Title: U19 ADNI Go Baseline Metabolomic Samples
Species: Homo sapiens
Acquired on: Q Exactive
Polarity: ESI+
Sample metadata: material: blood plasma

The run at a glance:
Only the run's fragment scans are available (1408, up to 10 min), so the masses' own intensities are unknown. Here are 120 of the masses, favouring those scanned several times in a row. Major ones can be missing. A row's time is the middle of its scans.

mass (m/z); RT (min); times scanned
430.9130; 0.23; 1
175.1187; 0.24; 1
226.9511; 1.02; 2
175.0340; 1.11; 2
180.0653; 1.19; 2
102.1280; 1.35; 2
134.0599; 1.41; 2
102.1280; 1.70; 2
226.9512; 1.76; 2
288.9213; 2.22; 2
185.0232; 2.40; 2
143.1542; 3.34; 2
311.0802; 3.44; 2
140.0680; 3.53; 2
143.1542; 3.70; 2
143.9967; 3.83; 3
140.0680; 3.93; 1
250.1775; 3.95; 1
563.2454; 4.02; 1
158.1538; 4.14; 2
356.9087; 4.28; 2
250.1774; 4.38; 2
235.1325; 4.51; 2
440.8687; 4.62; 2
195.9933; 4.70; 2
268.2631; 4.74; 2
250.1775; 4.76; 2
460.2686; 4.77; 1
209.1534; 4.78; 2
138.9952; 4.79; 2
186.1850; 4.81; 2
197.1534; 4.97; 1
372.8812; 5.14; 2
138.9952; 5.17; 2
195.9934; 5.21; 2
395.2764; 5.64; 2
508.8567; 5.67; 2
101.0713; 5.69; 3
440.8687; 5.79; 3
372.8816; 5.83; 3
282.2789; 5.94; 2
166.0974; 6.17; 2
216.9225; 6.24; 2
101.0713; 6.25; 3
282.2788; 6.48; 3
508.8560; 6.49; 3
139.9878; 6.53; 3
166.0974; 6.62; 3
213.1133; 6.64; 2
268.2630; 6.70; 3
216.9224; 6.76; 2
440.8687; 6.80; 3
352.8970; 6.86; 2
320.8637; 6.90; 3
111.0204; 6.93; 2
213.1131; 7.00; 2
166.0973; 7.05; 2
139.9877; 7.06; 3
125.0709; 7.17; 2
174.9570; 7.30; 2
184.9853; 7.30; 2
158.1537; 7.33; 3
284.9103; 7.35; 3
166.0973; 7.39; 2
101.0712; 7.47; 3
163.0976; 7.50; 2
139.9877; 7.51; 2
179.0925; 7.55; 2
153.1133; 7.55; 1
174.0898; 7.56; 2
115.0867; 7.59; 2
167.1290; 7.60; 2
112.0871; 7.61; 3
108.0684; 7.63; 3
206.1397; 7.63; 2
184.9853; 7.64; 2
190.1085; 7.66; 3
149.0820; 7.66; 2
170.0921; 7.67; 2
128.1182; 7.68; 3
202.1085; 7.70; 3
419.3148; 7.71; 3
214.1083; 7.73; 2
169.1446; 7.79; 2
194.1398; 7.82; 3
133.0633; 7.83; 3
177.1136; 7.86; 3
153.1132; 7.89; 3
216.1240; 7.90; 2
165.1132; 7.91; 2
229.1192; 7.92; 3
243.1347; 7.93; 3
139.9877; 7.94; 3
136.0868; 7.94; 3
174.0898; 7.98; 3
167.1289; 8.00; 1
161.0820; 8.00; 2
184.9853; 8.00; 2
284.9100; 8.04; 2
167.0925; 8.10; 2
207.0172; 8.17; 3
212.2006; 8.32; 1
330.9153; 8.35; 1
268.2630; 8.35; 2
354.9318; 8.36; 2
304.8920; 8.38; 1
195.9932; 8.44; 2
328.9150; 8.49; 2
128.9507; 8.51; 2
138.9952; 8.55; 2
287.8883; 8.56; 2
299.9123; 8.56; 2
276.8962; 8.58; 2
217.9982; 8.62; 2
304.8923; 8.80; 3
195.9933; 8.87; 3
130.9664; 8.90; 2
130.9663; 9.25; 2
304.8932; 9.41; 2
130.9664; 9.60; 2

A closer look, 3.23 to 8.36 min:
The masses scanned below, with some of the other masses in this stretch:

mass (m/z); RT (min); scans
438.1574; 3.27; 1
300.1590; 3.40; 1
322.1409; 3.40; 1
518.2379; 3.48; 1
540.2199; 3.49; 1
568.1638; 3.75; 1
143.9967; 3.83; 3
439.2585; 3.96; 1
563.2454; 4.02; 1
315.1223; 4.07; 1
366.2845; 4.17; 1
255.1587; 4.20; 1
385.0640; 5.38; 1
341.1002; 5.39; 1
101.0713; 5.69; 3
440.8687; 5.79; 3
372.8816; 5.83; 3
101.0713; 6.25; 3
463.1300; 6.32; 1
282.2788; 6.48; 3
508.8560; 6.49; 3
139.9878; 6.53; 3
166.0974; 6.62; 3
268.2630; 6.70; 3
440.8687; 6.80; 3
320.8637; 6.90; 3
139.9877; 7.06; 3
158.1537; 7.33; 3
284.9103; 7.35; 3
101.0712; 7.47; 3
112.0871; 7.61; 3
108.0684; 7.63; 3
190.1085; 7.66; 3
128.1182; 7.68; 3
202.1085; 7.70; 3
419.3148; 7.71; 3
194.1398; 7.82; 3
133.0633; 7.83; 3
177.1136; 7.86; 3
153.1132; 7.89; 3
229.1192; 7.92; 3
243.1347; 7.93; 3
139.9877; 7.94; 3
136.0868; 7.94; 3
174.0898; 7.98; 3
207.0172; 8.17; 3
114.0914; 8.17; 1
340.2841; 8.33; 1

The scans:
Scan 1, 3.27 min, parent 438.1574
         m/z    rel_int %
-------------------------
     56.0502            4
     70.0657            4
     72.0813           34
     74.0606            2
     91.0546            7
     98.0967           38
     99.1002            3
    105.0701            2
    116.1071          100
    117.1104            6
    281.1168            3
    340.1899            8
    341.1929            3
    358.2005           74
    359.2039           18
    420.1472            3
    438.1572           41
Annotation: Likely formula C21H27NO7S ([M+H]+, ion C21H28NO7S+). Confidence 0.77.
Assigned peaks: 438.1572 precursor; 358.2005 C21H28NO4+; 340.1899 C21H26NO3+; 116.1071 C6H14NO+; 98.0967 C6H12N+; 91.0546 C7H7+; 72.0813 C4H10N+; 56.0502 C3H6N+
Candidates for C21H27NO7S [M+H]+, with the chance of each: CCCNCC(COc1ccc(O)cc1C(=O)CCc1ccccc1)OS(=O)(=O)O, p=0.44; none of these, p=0.56

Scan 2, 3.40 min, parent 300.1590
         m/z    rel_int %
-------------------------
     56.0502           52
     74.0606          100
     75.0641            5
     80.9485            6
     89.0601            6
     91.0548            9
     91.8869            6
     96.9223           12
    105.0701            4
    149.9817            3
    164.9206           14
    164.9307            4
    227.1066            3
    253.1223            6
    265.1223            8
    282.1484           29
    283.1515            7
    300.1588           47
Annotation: Tentatively 1-[2-(3-amino-2-hydroxypropoxy)phenyl]-3-phenylpropan-1-one, NCC(O)COc1ccccc1C(=O)CCc1ccccc1 (C18H21NO3, [M+H]+). Confidence 0.66.
Assigned peaks: 300.1588 precursor; 282.1484 C18H20NO2+; 265.1223 C18H17O2+; 253.1223 C17H17O2+; 91.0548 C7H7+; 74.0606 C3H8NO+; 56.0502 C3H6N+
Candidates for C18H21NO3 [M+H]+, with the chance of each: 1-[2-(3-amino-2-hydroxypropoxy)phenyl]-3-phenylpropan-1-one, NCC(O)COc1ccccc1C(=O)CCc1ccccc1, p=0.66; 1-[3-(3-amino-2-hydroxypropoxy)phenyl]-3-phenylpropan-1-one, NCC(O)COc1cccc(C(=O)CCc2ccccc2)c1, p=0.14; none of these, p=0.20

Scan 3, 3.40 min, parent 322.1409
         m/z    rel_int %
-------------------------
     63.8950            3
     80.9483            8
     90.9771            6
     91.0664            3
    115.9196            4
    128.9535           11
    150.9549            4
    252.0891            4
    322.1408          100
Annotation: Elutes with scan 2, and together they fit one molecule, C18H21NO3, as [M+H]+ there and [M+Na]+ here. That would make the ion C18H21NNaO3+.

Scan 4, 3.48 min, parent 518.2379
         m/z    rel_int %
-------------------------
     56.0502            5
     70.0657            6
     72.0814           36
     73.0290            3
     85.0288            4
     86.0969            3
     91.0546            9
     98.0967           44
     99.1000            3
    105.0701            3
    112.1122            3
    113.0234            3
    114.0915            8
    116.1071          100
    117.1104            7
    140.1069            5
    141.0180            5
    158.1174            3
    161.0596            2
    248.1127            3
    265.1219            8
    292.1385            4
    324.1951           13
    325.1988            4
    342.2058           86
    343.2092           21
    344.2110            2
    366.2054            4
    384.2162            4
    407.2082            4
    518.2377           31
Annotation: [M+H]+ of C27H35NO9; a weak lead is CCCNCC(COc1ccccc1C(=O)CCc1ccccc1)OC1OC(C(=O)O)C(O)C(O)C1O or something close to it. Confidence 0.65.
Assigned peaks: 518.2377 precursor; 366.2054 C23H28NO3+; 342.2058 C21H28NO3+; 324.1951 C21H26NO2+; 265.1219 C18H17O2+; 141.0180 C6H5O4+; 140.1069 C8H14NO+; 116.1071 C6H14NO+; 114.0915 C6H12NO+; 98.0967 C6H12N+; 91.0546 C7H7+; 85.0288 C4H5O2+; 72.0814 C4H10N+; 70.0657 C4H8N+; 56.0502 C3H6N+

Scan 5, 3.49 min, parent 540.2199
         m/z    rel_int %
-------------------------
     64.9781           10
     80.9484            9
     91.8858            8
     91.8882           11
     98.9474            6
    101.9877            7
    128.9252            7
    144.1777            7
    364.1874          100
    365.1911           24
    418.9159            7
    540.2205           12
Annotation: Appears at about the same time as scan 4, and together they fit one molecule, C27H35NO9, as [M+H]+ there and [M+Na]+ here. [M+Na]+ of C27H35NO9; a weak lead is CCCNCC(COc1ccccc1C(=O)CCc1ccccc1)OC1OC(C(=O)O)C(O)C(O)C1O or something close to it. This ion alone may not settle the call. Confidence 0.59.
Assigned peaks: 540.2205 precursor; 364.1874 C21H27NNaO3+

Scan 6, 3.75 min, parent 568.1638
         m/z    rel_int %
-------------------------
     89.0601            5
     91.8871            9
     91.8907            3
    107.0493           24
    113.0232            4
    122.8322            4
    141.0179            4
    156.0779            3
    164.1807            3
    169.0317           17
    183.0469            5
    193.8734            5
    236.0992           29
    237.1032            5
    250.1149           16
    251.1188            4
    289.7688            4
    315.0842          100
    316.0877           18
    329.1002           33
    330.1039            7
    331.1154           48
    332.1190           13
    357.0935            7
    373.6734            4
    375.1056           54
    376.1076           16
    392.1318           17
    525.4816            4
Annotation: Mass differences fit C6H8O6 to 392.1318. Small ions: 107.0493 C7H7O+, 89.0601 C4H9O2+.

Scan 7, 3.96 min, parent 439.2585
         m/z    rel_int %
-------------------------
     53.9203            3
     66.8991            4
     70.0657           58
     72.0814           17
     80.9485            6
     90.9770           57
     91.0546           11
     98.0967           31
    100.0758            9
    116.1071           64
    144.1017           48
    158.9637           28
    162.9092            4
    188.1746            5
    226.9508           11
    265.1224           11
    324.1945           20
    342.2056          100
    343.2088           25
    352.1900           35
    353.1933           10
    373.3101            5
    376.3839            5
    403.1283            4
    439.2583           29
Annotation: Small ions: 144.1017 C7H14NO2+, 116.1071 C6H14NO+, 100.0758 C5H10NO+, 98.0967 C6H12N+, 91.0546 C7H7+.

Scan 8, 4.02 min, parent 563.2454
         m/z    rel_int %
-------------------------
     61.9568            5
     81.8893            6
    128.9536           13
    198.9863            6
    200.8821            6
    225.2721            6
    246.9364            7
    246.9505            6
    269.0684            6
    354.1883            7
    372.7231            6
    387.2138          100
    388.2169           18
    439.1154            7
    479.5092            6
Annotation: Best ion formula, uncertain: C27H40NaO11+. Confidence 0.79.
Assigned peaks: 387.2138 C21H32NaO5+

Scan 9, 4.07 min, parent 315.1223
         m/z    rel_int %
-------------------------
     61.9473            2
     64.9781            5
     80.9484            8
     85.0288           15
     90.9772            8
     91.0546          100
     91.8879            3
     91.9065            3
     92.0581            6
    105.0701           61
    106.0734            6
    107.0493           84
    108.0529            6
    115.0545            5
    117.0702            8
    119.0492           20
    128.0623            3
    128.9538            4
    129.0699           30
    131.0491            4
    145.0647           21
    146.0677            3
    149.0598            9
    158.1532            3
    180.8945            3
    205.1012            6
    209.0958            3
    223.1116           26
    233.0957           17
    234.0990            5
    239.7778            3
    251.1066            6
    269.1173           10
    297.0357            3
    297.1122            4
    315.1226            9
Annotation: Likely formula C18H18O5 ([M+H]+, ion C18H19O5+). Confidence 0.98.
Assigned peaks: 315.1226 precursor; 269.1173 C17H17O3+; 251.1066 C17H15O2+; 233.0957 C17H13O+; 223.1116 C16H15O+; 205.1012 C16H13+; 149.0598 C9H9O2+; 145.0647 C10H9O+; 129.0699 C10H9+; 119.0492 C8H7O+; 117.0702 C9H9+; 115.0545 C9H7+; 107.0493 C7H7O+; 105.0701 C8H9+; 91.0546 C7H7+; 85.0288 C4H5O2+
Candidates for C18H18O5 [M+H]+, with the chance of each: 2,3-dibenzyl-2-hydroxybutanedioic acid, O=C(O)C(Cc1ccccc1)C(O)(Cc1ccccc1)C(=O)O, p=0.08; 2-benzyl-3-[(4-hydroxyphenyl)methyl]butanedioic acid, O=C(O)C(Cc1ccccc1)C(Cc1ccc(O)cc1)C(=O)O, p=0.05; none of these, p=0.87

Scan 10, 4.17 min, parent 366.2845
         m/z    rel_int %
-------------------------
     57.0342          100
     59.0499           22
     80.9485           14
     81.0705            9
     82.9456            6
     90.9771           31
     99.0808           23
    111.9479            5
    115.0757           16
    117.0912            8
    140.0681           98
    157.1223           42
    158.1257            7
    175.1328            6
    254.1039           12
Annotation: Likely formula C18H36O6 ([M+NH4]+, ion C18H40NO6+). Confidence 0.98.
Assigned peaks: 175.1328 C9H19O3+; 157.1223 C9H17O2+; 117.0912 C6H13O2+; 115.0757 C6H11O2+; 99.0808 C6H11O+; 81.0705 C6H9+; 59.0499 C3H7O+; 57.0342 C3H5O+
Candidates for C18H36O6 [M+NH4]+, with the chance of each: C=CCOCC(C)OCC(C)OCC(C)OCC(C)OCC(C)O, p=0.24; C=CCOC(C)COC(C)COC(C)COC(C)COC(C)CO, p=0.20; CC1COC(C)COC(C)COC(C)COC(C)COC(C)CO1, p=0.06; C=CCOCCCOCCCOCCCOCCCOCC(C)O, p=0.03; none of these, p=0.47

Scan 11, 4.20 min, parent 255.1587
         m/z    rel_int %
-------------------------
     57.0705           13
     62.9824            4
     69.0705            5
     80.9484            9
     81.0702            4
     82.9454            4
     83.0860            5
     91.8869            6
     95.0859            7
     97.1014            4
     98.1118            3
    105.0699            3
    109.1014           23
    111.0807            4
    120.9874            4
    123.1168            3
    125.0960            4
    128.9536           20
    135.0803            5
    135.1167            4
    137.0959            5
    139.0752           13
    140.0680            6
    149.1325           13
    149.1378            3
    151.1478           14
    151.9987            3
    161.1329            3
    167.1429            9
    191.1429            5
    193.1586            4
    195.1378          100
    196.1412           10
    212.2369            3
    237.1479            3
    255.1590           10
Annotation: Likely formula C14H22O4 ([M+H]+, ion C14H23O4+). Confidence 0.89.
Assigned peaks: 255.1590 precursor; 195.1378 C12H19O2+; 191.1429 C13H19O+; 167.1429 C11H19O+; 151.1478 C11H19+; 149.1325 C11H17+; 139.0752 C8H11O2+; 137.0959 C9H13O+; 135.1167 C10H15+; 135.0803 C9H11O+; 109.1014 C8H13+; 97.1014 C7H13+; 95.0859 C7H11+; 83.0860 C6H11+; 69.0705 C5H9+; 57.0705 C4H9+

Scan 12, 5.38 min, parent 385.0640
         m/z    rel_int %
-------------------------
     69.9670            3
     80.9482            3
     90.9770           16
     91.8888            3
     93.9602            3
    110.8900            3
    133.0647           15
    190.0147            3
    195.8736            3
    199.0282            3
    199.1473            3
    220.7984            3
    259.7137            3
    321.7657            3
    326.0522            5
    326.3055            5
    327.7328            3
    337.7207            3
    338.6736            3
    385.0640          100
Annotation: Likely inorganic or metal-containing ion. Confidence 0.65.

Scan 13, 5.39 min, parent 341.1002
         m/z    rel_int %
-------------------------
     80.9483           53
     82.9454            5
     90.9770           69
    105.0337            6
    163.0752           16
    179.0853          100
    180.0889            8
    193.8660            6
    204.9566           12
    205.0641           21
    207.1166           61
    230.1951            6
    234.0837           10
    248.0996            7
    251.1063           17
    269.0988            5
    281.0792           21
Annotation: Likely formula C20H17FO2S ([M+H]+, ion C20H18FO2S+). Confidence 0.87.
Assigned peaks: 281.0792 C18H14FS+; 269.0988 C17H17OS+; 251.1063 C17H15O2+; 234.0837 C17H11F+•; 207.1166 C16H15+; 205.0641 C15H9O+; 179.0853 C14H11+; 163.0752 C10H11O2+; 105.0337 C7H5O+
Candidates for C20H17FO2S [M+H]+, with the chance of each: sulindac sulfide, CSc1ccc(C=C2C(C)=C(CC(=O)O)c3cc(F)ccc32)cc1, p=0.36; none of these, p=0.64

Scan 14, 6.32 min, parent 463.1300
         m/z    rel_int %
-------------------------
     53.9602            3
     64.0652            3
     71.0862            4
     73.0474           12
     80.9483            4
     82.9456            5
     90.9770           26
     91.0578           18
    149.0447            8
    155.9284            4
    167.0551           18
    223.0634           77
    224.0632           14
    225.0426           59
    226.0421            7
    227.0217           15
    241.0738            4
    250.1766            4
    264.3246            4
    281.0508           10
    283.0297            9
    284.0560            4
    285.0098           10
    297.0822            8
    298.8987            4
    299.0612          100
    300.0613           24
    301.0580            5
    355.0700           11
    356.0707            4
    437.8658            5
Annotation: Likely siloxane background ion. Confidence 0.92.

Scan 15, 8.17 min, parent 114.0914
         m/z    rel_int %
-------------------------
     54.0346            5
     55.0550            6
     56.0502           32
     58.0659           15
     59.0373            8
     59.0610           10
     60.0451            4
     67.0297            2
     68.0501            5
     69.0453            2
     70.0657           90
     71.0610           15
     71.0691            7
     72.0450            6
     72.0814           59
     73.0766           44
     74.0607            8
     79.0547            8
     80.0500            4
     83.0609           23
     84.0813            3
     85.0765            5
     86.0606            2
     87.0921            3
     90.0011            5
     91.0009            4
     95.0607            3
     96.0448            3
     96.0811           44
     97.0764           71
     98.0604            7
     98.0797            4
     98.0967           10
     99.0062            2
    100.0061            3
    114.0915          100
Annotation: The ion is C6H12NO+. Confidence 0.99.
Assigned peaks: 114.0915 precursor; 98.0604 C5H8NO+; 96.0811 C6H10N+; 79.0547 C6H7+; 74.0607 C3H8NO+; 72.0814 C4H10N+; 72.0450 C3H6NO+; 70.0657 C4H8N+; 68.0501 C4H6N+; 60.0451 C2H6NO+; 58.0659 C3H8N+; 56.0502 C3H6N+; 55.0550 C4H7+; 54.0346 C3H4N+

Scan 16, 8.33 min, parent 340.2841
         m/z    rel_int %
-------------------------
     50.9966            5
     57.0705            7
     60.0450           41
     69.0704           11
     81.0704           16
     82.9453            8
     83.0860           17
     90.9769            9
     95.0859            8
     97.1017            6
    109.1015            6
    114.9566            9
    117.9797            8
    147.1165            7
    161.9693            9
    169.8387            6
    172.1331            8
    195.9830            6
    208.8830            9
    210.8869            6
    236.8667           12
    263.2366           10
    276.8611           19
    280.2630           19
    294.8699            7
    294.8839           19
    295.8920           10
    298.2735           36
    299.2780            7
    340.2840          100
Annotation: The ion is C20H38NO3+. Confidence 0.99.
Assigned peaks: 340.2840 precursor; 298.2735 C18H36NO2+; 280.2630 C18H34NO+; 263.2366 C18H31O+; 172.1331 C9H18NO2+; 147.1165 C11H15+; 109.1015 C8H13+; 97.1017 C7H13+; 95.0859 C7H11+; 83.0860 C6H11+; 81.0704 C6H9+; 69.0704 C5H9+; 60.0450 C2H6NO+; 57.0705 C4H9+

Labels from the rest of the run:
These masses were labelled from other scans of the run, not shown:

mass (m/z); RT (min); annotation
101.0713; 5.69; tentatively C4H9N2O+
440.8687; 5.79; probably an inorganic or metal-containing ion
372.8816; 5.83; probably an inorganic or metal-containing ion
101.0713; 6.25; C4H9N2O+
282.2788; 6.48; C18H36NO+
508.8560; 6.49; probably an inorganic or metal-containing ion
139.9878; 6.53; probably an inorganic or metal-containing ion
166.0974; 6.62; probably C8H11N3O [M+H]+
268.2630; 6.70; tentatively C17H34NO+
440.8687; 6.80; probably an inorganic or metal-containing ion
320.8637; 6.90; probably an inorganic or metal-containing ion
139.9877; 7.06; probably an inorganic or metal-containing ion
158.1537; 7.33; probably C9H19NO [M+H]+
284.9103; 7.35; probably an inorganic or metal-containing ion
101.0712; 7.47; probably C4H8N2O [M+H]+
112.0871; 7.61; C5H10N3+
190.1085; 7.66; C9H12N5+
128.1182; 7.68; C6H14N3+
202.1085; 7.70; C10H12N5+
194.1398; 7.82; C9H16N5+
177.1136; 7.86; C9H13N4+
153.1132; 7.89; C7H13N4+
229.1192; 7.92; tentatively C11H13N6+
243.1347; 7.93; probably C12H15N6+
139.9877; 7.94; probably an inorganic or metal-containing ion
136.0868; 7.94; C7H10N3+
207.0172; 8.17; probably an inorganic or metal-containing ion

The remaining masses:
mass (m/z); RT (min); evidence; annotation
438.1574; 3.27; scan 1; probably C21H27NO7S [M+H]+
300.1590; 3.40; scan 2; tentatively 1-[2-(3-amino-2-hydroxypropoxy)phenyl]-3-phenylpropan-1-one, C18H21NO3 [M+H]+
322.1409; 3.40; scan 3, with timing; probably [M+Na]+ of the molecule that gives 300.1590 (C18H21NO3)
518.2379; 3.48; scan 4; tentatively CCCNCC(COc1ccccc1C(=O)CCc1ccccc1)OC1OC(C(=O)O)C(O)C(O)C1O or an isomer, C27H35NO9 [M+H]+
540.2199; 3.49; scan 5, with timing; probably [M+Na]+ of the molecule that gives 518.2379 (C27H35NO9)
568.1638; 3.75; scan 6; unassigned
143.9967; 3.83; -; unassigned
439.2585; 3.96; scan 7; unassigned
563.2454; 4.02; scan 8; tentatively C27H40NaO11+
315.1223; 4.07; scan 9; probably C18H18O5 [M+H]+
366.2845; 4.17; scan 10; probably C18H36O6 [M+NH4]+
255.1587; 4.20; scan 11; probably C14H22O4 [M+H]+
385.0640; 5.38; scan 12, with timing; probably [M+2Na-H]+ of the molecule that gives 341.1002 (C20H17FO2S)
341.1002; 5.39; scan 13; probably C20H17FO2S [M+H]+
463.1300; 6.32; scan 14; probably a siloxane background ion
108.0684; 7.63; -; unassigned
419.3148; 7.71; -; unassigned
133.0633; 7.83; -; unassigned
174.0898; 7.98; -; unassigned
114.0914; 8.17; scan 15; C6H12NO+
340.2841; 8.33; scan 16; C20H38NO3+

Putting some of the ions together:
- At 3.40 min, 2 masses probably come from one molecule, tentatively 1-[2-(3-amino-2-hydroxypropoxy)phenyl]-3-phenylpropan-1-one (C18H21NO3): 300.1590 [M+H]+ and 322.1409 [M+Na]+.
- At 3.48 min, 2 masses probably come from one molecule, tentatively CCCNCC(COc1ccccc1C(=O)CCc1ccccc1)OC1OC(C(=O)O)C(O)C(O)C1O or an isomer (C27H35NO9): 518.2379 [M+H]+ and 540.2199 [M+Na]+.
- At 5.39 min, 2 masses probably come from one molecule, C20H17FO2S: 341.1002 [M+H]+ and 385.0640 [M+2Na-H]+.